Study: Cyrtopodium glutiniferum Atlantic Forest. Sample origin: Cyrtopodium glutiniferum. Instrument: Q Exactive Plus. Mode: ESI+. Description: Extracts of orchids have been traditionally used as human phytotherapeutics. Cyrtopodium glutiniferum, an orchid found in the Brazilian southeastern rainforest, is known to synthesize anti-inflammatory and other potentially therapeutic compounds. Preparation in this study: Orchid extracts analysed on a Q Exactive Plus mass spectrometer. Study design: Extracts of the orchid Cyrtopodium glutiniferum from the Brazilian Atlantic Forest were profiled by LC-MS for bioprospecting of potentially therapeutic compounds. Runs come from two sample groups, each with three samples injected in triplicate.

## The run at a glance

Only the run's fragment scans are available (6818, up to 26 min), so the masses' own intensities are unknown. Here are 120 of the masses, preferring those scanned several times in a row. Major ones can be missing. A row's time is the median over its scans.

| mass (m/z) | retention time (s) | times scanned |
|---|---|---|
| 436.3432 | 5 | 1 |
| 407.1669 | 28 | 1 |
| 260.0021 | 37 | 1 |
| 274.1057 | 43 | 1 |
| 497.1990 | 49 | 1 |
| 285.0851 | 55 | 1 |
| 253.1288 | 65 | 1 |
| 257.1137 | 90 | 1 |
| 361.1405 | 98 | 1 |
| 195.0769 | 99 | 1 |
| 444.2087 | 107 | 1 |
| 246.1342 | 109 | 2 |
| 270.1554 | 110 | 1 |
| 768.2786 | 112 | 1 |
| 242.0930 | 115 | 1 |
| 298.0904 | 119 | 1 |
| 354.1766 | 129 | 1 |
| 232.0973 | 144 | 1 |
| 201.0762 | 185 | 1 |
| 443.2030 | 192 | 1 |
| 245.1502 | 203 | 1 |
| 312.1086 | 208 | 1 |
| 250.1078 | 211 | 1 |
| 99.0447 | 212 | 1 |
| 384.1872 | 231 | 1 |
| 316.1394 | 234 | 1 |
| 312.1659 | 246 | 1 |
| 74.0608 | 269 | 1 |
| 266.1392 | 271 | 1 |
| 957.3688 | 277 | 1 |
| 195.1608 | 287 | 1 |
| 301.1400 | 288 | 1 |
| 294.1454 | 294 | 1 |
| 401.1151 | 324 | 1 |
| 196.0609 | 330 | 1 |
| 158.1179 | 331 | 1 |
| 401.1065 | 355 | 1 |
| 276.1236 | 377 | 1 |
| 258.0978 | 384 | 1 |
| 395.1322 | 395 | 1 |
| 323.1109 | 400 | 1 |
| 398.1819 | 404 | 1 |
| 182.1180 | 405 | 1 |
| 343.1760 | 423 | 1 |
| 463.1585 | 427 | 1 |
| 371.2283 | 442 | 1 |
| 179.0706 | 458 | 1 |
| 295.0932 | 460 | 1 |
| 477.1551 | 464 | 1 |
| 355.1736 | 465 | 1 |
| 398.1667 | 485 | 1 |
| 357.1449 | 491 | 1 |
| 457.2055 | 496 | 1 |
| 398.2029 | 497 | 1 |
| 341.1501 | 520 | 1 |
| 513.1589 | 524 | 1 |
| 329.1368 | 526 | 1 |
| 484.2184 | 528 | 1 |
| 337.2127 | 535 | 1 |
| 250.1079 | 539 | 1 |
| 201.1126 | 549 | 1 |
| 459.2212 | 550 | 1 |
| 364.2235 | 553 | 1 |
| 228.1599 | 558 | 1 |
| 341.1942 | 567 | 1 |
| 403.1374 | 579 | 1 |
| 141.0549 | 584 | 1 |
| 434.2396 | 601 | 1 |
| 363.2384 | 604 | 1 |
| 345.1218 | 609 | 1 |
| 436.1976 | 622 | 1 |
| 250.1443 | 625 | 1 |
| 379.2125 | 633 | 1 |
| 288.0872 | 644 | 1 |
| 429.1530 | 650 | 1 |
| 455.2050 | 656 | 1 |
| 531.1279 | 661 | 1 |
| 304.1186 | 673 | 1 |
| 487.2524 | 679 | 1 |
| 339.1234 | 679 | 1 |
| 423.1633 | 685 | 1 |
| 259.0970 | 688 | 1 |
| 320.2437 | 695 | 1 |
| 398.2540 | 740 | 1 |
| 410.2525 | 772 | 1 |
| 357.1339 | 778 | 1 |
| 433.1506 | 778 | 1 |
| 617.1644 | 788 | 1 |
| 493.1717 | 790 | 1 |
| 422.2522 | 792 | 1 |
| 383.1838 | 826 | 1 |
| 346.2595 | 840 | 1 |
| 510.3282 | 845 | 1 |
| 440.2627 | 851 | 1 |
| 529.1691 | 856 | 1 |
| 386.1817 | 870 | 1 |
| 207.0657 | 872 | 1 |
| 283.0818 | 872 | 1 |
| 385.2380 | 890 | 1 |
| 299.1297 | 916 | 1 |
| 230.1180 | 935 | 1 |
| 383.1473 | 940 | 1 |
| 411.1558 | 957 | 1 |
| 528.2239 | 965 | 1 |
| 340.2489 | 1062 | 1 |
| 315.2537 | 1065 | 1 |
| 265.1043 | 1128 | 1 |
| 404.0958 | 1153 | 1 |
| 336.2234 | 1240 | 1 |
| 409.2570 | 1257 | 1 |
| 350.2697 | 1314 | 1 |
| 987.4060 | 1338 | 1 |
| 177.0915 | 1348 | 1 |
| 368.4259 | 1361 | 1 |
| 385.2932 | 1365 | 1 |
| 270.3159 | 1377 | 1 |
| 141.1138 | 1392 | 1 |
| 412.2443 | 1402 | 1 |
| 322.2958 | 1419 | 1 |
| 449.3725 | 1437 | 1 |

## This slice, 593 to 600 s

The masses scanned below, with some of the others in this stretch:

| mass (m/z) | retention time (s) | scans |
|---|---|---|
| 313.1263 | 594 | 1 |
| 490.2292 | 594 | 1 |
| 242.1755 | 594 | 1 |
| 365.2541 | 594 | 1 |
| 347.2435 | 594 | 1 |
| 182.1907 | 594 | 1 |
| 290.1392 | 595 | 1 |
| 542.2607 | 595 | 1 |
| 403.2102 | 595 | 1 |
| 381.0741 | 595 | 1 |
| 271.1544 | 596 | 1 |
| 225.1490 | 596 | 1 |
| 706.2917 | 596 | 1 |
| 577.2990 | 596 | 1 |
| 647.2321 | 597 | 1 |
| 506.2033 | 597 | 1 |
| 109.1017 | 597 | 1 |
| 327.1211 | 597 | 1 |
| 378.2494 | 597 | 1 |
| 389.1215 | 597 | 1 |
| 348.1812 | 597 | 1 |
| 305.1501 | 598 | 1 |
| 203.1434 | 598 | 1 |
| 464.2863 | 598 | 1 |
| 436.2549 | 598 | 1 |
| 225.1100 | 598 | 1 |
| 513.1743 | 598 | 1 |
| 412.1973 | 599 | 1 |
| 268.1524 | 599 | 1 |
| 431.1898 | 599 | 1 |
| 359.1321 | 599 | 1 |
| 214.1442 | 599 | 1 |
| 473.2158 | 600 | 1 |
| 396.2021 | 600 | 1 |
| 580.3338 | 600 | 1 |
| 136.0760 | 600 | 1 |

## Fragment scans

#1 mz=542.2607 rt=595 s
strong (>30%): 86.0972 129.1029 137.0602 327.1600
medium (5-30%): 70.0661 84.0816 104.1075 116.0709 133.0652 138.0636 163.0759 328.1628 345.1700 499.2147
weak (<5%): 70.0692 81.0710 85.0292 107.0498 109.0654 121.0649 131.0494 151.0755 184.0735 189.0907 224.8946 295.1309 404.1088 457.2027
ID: The ion is C26H40NO11+. Likely class: Lignan glycosides.
Annotated peaks: m/z 107.0498 C7H7O+; m/z 131.0494 C9H7O+; m/z 133.0652 C9H9O+; m/z 137.0602 C8H9O2+; m/z 151.0755 C9H11O2+; m/z 163.0759 C10H11O2+

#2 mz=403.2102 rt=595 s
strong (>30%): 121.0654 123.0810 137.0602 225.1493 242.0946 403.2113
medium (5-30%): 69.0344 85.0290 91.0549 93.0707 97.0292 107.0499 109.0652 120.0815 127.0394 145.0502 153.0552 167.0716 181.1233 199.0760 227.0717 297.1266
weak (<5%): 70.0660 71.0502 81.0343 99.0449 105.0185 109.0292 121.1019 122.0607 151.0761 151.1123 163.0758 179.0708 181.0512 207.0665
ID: Low-mass fragments fit 167.0716 C9H11O3+, 153.0552 C8H9O3+, 145.0502 C6H9O4+, 127.0394 C6H7O3+, 123.0810 C8H11O+, 121.0654 C8H9O+, 120.0815 C8H10N+, 109.0652 C7H9O+, 107.0499 C7H7O+, 97.0292 C5H5O2+, 93.0707 C7H9+, 91.0549 C7H7+, 85.0290 C4H5O2+. Often a marker: 120.0815 (phenylalanine immonium), 91.0549 (benzyl or tropylium); isomers are possible. No formula scored well. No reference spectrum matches.

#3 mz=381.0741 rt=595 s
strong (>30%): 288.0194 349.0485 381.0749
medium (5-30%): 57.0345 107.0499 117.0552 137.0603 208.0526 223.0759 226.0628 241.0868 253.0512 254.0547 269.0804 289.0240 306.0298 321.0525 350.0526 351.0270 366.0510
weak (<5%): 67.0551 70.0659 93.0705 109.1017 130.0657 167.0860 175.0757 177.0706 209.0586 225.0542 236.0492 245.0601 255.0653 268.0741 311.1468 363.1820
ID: Neutral losses: CH4O to 349.0485. Low-mass fragments fit 130.0657 C9H8N+, 117.0552 C5H9O3+, 109.1017 C8H13+, 107.0499 C7H7O+, 93.0705 C7H9+, 70.0659 C4H8N+. No formula scored well. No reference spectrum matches.

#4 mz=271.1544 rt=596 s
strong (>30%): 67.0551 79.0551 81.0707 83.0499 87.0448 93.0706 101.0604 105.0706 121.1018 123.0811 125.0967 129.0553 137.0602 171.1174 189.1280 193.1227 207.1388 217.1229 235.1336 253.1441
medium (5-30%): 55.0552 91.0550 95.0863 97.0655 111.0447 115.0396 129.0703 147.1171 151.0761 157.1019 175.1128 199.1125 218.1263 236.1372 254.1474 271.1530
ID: Likely formula C14H22O5 ([M+H]+, ion C14H23O5+).
Annotated peaks: m/z 55.0552 C4H7+; m/z 67.0551 C5H7+; m/z 79.0551 C6H7+; m/z 81.0707 C6H9+; m/z 83.0499 C5H7O+; m/z 87.0448 C4H7O2+; m/z 91.0550 C7H7+; m/z 93.0706 C7H9+; m/z 95.0863 C7H11+; m/z 97.0655 C6H9O+; m/z 101.0604 C5H9O2+; m/z 105.0706 C8H9+; m/z 111.0447 C6H7O2+; m/z 115.0396 C5H7O3+; m/z 121.1018 C9H13+; m/z 123.0811 C8H11O+; m/z 125.0967 C8H13O+; m/z 129.0553 C6H9O3+; m/z 129.0703 C10H9+; m/z 137.0602 C8H9O2+; m/z 147.1171 C11H15+; m/z 151.0761 C9H11O2+; m/z 157.1019 C12H13+; m/z 171.1174 C13H15+; m/z 175.1128 C12H15O+; m/z 189.1280 C13H17O+; m/z 193.1227 C12H17O2+ (C2H6O3 lost); m/z 199.1125 C14H15O+; m/z 207.1388 C13H19O2+ (CH2O2 + H2O lost); m/z 217.1229 C14H17O2+ (3 H2O lost); m/z 235.1336 C14H19O3+ (2 H2O lost); m/z 253.1441 C14H21O4+ (H2O lost); m/z 271.1530 C14H23O5+ precursor

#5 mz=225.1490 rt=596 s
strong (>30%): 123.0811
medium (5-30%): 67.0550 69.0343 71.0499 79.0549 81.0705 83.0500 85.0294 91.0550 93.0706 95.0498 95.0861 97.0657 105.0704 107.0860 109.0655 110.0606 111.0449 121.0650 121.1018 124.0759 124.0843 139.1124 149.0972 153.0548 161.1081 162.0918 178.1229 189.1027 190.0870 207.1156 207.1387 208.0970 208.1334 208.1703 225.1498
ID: Likely formula C13H20O3 ([M+H]+, ion C13H21O3+).
Annotated peaks: m/z 67.0550 C5H7+; m/z 69.0343 C4H5O+; m/z 71.0499 C4H7O+; m/z 79.0549 C6H7+; m/z 81.0705 C6H9+; m/z 83.0500 C5H7O+; m/z 85.0294 C4H5O2+; m/z 91.0550 C7H7+; m/z 93.0706 C7H9+; m/z 95.0498 C6H7O+; m/z 95.0861 C7H11+; m/z 97.0657 C6H9O+; m/z 105.0704 C8H9+; m/z 107.0860 C8H11+; m/z 109.0655 C7H9O+; m/z 111.0449 C6H7O2+; m/z 121.0650 C8H9O+; m/z 121.1018 C9H13+; m/z 123.0811 C8H11O+; m/z 139.1124 C9H15O+ (C4H6O2 lost); m/z 149.0972 C10H13O+ (C3H8O2 lost); m/z 153.0548 C8H9O3+ (C5H12 lost); m/z 207.1387 C13H19O2+ (H2O lost); m/z 225.1498 C13H21O3+ precursor

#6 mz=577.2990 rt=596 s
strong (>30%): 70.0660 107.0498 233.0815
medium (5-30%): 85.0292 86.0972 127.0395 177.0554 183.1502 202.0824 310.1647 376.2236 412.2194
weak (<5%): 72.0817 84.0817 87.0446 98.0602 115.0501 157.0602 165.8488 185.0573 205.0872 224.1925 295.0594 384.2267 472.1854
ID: Likely formula C27H40N6O8 ([M+H]+, ion C27H41N6O8+). Likely class: Polypeptides.
Chance of each structure for C27H40N6O8 [M+H]+: 10% CCC(C)C(NC(=O)C1CCCN1C(=O)C(CC(N)=O)NC(=O)C(N)CO)C(=O)NC(Cc1ccccc1)C(=O)O (in silico); 90% other
Annotated peaks: m/z 70.0660 C4H8N+; m/z 84.0817 C5H10N+; m/z 85.0292 C4H5O2+; m/z 86.0972 C5H12N+; m/z 87.0446 C4H7O2+; m/z 98.0602 C5H8NO+; m/z 107.0498 C7H7O+; m/z 127.0395 C6H7O3+; m/z 177.0554 C10H9O3+; m/z 183.1502 C10H19N2O+; m/z 202.0824 C7H12N3O4+; m/z 233.0815 C13H13O4+; m/z 295.0594 C13H7N6O3+; m/z 376.2236 C18H28N6O3+•

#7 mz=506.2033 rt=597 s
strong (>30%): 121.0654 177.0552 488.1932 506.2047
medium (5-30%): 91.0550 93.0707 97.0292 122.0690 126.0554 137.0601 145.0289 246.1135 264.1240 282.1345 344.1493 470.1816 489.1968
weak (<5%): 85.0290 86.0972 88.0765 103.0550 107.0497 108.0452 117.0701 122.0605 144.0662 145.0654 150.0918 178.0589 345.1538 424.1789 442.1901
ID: The ion is C25H32NO10+.
Annotated peaks: m/z 86.0972 C5H12N+; m/z 91.0550 C7H7+; m/z 93.0707 C7H9+; m/z 97.0292 C5H5O2+; m/z 107.0497 C7H7O+; m/z 108.0452 C6H6NO+; m/z 121.0654 C8H9O+; m/z 126.0554 C6H8NO2+; m/z 137.0601 C8H9O2+; m/z 145.0289 C9H5O2+; m/z 145.0654 C10H9O+; m/z 177.0552 C10H9O3+; m/z 246.1135 C14H16NO3+; m/z 264.1240 C14H18NO4+; m/z 282.1345 C14H20NO5+; m/z 488.1932 C25H30NO9+ (H2O lost); m/z 506.2047 C25H32NO10+ precursor

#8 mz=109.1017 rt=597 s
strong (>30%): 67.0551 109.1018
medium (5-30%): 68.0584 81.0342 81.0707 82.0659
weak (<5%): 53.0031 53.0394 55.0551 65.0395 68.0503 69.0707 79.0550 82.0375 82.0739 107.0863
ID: The ion is C8H13+.
Annotated peaks: m/z 53.0394 C4H5+ (C4H8 lost); m/z 55.0551 C4H7+ (C4H6 lost); m/z 67.0551 C5H7+ (C3H6 lost); m/z 69.0707 C5H9+ (C3H4 lost); m/z 79.0550 C6H7+ (C2H6 lost); m/z 81.0707 C6H9+ (C2H4 lost); m/z 109.1018 C8H13+ precursor

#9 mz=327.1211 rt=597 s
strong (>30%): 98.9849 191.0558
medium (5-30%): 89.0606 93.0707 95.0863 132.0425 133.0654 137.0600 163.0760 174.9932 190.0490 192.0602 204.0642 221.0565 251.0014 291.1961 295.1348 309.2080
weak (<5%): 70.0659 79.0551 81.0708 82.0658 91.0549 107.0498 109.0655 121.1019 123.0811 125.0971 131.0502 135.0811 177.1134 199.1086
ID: Best ion formula, uncertain: C14H24KO6+. Another ion of the same compound would help confirm this.
Annotated peaks: m/z 89.0606 C4H9O2+; m/z 93.0707 C7H9+; m/z 95.0863 C7H11+; m/z 98.9849 C2H4KO2+; m/z 133.0654 C9H9O+; m/z 137.0600 C8H9O2+; m/z 163.0760 C10H11O2+; m/z 191.0558 C7H11O6+

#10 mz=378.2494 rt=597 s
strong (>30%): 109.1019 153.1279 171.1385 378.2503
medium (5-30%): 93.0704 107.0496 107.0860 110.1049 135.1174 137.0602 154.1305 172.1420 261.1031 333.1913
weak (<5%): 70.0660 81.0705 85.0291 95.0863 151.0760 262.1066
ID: Ranked ion formulas (unconfirmed): C18H36NO7+ 0.66. Assuming C18H36NO7+: assigned product ions: 171.1385 C10H19O2+, 153.1279 C10H17O+, 137.0602 C8H9O2+, 135.1174 C10H15+, 109.1019 C8H13+, 107.0860 C8H11+, 107.0496 C7H7O+, 93.0704 C7H9+, 85.0291 C4H5O2+. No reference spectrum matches.

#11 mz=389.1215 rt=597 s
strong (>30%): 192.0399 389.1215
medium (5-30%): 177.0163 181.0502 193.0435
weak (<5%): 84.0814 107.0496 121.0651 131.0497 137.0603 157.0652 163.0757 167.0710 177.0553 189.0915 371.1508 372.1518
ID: Likely formula C18H22O8 ([M+Na]+, ion C18H22NaO8+).
Chance of each structure for C18H22O8 [M+Na]+: 7% COc1cc(C(O)C(CO)Oc2c(OC)cc(O)cc2OC)ccc1O; 3% COc1cc(C(O)COc2c(OC)cc(O)cc2OC)cc(OC)c1O (in silico); 90% other
Annotated peaks: m/z 131.0497 C9H7O+; m/z 137.0603 C8H9O2+; m/z 167.0710 C9H11O3+; m/z 177.0163 C7H6NaO4+; m/z 181.0502 C9H9O4+; m/z 192.0399 C8H9NaO4+•; m/z 389.1215 C18H22NaO8+ precursor

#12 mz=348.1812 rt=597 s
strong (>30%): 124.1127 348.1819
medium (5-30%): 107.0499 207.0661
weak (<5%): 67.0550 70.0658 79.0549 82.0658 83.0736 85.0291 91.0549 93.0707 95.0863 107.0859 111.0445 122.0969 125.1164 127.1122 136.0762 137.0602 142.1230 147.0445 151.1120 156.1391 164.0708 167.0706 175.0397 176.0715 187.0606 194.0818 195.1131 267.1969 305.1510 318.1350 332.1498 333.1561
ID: Likely formula C19H25NO5 ([M+H]+, ion C19H26NO5+).
Chance of each structure for C19H25NO5 [M+H]+: 16% COc1cc(C=CC(=O)OCC2CCN3CCCC23)cc(OC)c1O (in silico); 84% other
Annotated peaks: m/z 67.0550 C5H7+; m/z 85.0291 C4H5O2+; m/z 95.0863 C7H11+; m/z 107.0499 C7H7O+; m/z 107.0859 C8H11+; m/z 122.0969 C8H12N+; m/z 124.1127 C8H14N+; m/z 136.0762 C8H10NO+; m/z 137.0602 C8H9O2+; m/z 142.1230 C8H16NO+; m/z 156.1391 C9H18NO+; m/z 164.0708 C9H10NO2+; m/z 167.0706 C9H11O3+; m/z 175.0397 C10H7O3+; m/z 176.0715 C10H10NO2+; m/z 207.0661 C11H11O4+; m/z 348.1819 C19H26NO5+ precursor

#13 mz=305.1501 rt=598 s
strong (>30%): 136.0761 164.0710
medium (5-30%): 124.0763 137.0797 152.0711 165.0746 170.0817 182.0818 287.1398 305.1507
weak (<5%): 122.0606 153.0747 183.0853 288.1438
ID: The ion is C16H21N2O4+. Likely class: Pyridines and derivatives.
Annotated peaks: m/z 124.0763 C7H10NO+; m/z 136.0761 C8H10NO+; m/z 152.0711 C8H10NO2+; m/z 164.0710 C9H10NO2+; m/z 170.0817 C8H12NO3+; m/z 182.0818 C9H12NO3+; m/z 287.1398 C16H19N2O3+ (H2O lost); m/z 305.1507 C16H21N2O4+ precursor

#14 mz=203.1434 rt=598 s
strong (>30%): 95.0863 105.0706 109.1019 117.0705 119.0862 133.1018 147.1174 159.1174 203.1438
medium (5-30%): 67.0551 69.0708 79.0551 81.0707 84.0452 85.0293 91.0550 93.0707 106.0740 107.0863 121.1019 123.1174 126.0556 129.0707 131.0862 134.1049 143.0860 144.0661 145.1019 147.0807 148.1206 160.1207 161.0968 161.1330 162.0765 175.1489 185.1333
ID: The ion is C14H19O+.
Annotated peaks: m/z 67.0551 C5H7+; m/z 69.0708 C5H9+; m/z 79.0551 C6H7+; m/z 81.0707 C6H9+; m/z 91.0550 C7H7+; m/z 93.0707 C7H9+; m/z 95.0863 C7H11+; m/z 105.0706 C8H9+ (C6H10O lost); m/z 107.0863 C8H11+ (C6H8O lost); m/z 109.1019 C8H13+ (C6H6O lost); m/z 117.0705 C9H9+ (C5H10O lost); m/z 119.0862 C9H11+ (C5H8O lost); m/z 121.1019 C9H13+ (C5H6O lost); m/z 123.1174 C9H15+ (C5H4O lost); m/z 129.0707 C10H9+ (C4H10O lost); m/z 131.0862 C10H11+ (C4H8O lost); m/z 133.1018 C10H13+ (C4H6O lost); m/z 143.0860 C11H11+ (C3H8O lost); m/z 145.1019 C11H13+ (C3H6O lost); m/z 147.0807 C10H11O+ (C4H8 lost); m/z 147.1174 C11H15+ (C3H4O lost); m/z 159.1174 C12H15+ (C2H4O lost); m/z 161.0968 C11H13O+ (C3H6 lost); m/z 161.1330 C12H17+ (C2H2O lost); m/z 175.1489 C13H19+ (CO lost); m/z 185.1333 C14H17+ (H2O lost); m/z 203.1438 C14H19O+ precursor

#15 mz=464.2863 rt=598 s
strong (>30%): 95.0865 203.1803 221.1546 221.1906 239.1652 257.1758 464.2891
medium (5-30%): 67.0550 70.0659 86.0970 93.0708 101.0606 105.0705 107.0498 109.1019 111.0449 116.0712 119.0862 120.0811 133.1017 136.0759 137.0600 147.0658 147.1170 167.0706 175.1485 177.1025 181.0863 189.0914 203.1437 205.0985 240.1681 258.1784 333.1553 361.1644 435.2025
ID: Best ion formula, uncertain: C22H42NO9+. This spectrum alone may not be enough to confirm it.
Annotated peaks: m/z 67.0550 C5H7+; m/z 93.0708 C7H9+; m/z 95.0865 C7H11+; m/z 101.0606 C5H9O2+; m/z 105.0705 C8H9+; m/z 107.0498 C7H7O+; m/z 109.1019 C8H13+; m/z 111.0449 C6H7O2+; m/z 119.0862 C9H11+; m/z 133.1017 C10H13+; m/z 137.0600 C8H9O2+; m/z 147.0658 C6H11O4+; m/z 147.1170 C11H15+; m/z 167.0706 C9H11O3+; m/z 175.1485 C13H19+; m/z 181.0863 C10H13O3+; m/z 189.0914 C12H13O2+; m/z 203.1437 C14H19O+; m/z 203.1803 C15H23+; m/z 221.1546 C14H21O2+; m/z 221.1906 C15H25O+; m/z 239.1652 C14H23O3+; m/z 257.1758 C14H25O4+; m/z 333.1553 C15H25O8+; m/z 464.2891 C22H42NO9+ precursor

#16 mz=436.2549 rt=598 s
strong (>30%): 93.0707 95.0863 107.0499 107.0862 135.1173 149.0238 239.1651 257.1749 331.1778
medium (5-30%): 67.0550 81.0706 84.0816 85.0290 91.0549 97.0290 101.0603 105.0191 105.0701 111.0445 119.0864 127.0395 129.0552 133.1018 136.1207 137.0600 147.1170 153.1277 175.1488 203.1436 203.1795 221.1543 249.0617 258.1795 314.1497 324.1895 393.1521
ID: Likely formula C20H34O9 ([M+NH4]+, ion C20H38NO9+).
Annotated peaks: m/z 67.0550 C5H7+; m/z 81.0706 C6H9+; m/z 85.0290 C4H5O2+; m/z 91.0549 C7H7+; m/z 93.0707 C7H9+; m/z 95.0863 C7H11+; m/z 97.0290 C5H5O2+; m/z 101.0603 C5H9O2+; m/z 105.0191 C3H5O4+; m/z 105.0701 C8H9+; m/z 107.0499 C7H7O+; m/z 107.0862 C8H11+; m/z 111.0445 C6H7O2+; m/z 119.0864 C9H11+; m/z 127.0395 C6H7O3+; m/z 129.0552 C6H9O3+; m/z 133.1018 C10H13+; m/z 135.1173 C10H15+; m/z 137.0600 C8H9O2+; m/z 147.1170 C11H15+; m/z 149.0238 C8H5O3+; m/z 153.1277 C10H17O+; m/z 175.1488 C13H19+; m/z 203.1436 C14H19O+; m/z 221.1543 C14H21O2+; m/z 239.1651 C14H23O3+; m/z 249.0617 C9H13O8+; m/z 331.1778 C16H27O7+

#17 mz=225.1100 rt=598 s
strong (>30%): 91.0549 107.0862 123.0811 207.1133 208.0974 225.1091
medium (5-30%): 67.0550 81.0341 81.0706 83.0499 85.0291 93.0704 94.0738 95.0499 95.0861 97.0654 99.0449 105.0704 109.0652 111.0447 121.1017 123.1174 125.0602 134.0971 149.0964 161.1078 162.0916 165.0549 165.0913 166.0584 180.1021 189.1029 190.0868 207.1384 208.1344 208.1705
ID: Low-mass fragments fit 161.1078 C10H13N2+, 134.0971 C9H12N+, 123.1174 C9H15+, 99.0449 C5H7O2+, 97.0654 C6H9O+, 95.0861 C7H11+, 85.0291 C4H5O2+, 83.0499 C5H7O+, 81.0706 C6H9+, 67.0550 C5H7+. No formula scored well. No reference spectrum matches.

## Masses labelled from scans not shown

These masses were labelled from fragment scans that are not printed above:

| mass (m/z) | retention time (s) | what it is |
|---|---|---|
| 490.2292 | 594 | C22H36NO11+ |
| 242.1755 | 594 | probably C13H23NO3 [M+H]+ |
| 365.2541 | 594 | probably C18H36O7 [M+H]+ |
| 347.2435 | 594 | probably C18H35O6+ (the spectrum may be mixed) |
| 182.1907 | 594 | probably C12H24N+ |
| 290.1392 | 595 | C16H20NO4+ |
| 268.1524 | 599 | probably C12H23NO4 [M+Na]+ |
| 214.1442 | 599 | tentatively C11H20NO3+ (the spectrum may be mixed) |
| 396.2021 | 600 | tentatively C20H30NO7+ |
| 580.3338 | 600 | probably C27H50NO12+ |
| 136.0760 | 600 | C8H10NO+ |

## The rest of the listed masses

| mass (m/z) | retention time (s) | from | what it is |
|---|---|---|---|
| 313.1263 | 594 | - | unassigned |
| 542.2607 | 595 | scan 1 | C26H40NO11+ |
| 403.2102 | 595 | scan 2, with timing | probably [M+K]+ of the molecule that gives 365.2541 (C18H36O7) |
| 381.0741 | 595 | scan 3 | unassigned |
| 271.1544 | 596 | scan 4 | probably C14H22O5 [M+H]+ |
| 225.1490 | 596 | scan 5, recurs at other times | probably C13H20O3 [M+H]+ (perhaps background, or a peak's tail) |
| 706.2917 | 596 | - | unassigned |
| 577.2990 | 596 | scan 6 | probably C27H40N6O8 [M+H]+ |
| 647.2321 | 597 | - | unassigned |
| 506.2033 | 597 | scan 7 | C25H32NO10+ |
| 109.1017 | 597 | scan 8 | C8H13+ |
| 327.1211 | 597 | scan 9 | tentatively C14H24KO6+ |
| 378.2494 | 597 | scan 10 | unassigned |
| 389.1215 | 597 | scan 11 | probably C18H22O8 [M+Na]+ |
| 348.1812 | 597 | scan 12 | probably C19H25NO5 [M+H]+ |
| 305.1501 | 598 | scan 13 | C16H21N2O4+ |
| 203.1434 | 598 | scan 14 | C14H19O+ |
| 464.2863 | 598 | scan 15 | tentatively C22H42NO9+ |
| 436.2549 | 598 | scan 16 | probably C20H34O9 [M+NH4]+ |
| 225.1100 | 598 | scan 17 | unassigned |
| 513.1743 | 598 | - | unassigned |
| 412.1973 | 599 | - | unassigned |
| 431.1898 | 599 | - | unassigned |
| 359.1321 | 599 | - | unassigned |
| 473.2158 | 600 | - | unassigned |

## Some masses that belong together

- At 594 s, 2 masses probably come from one molecule, C18H36O7: 365.2541 [M+H]+ and 403.2102 [M+K]+.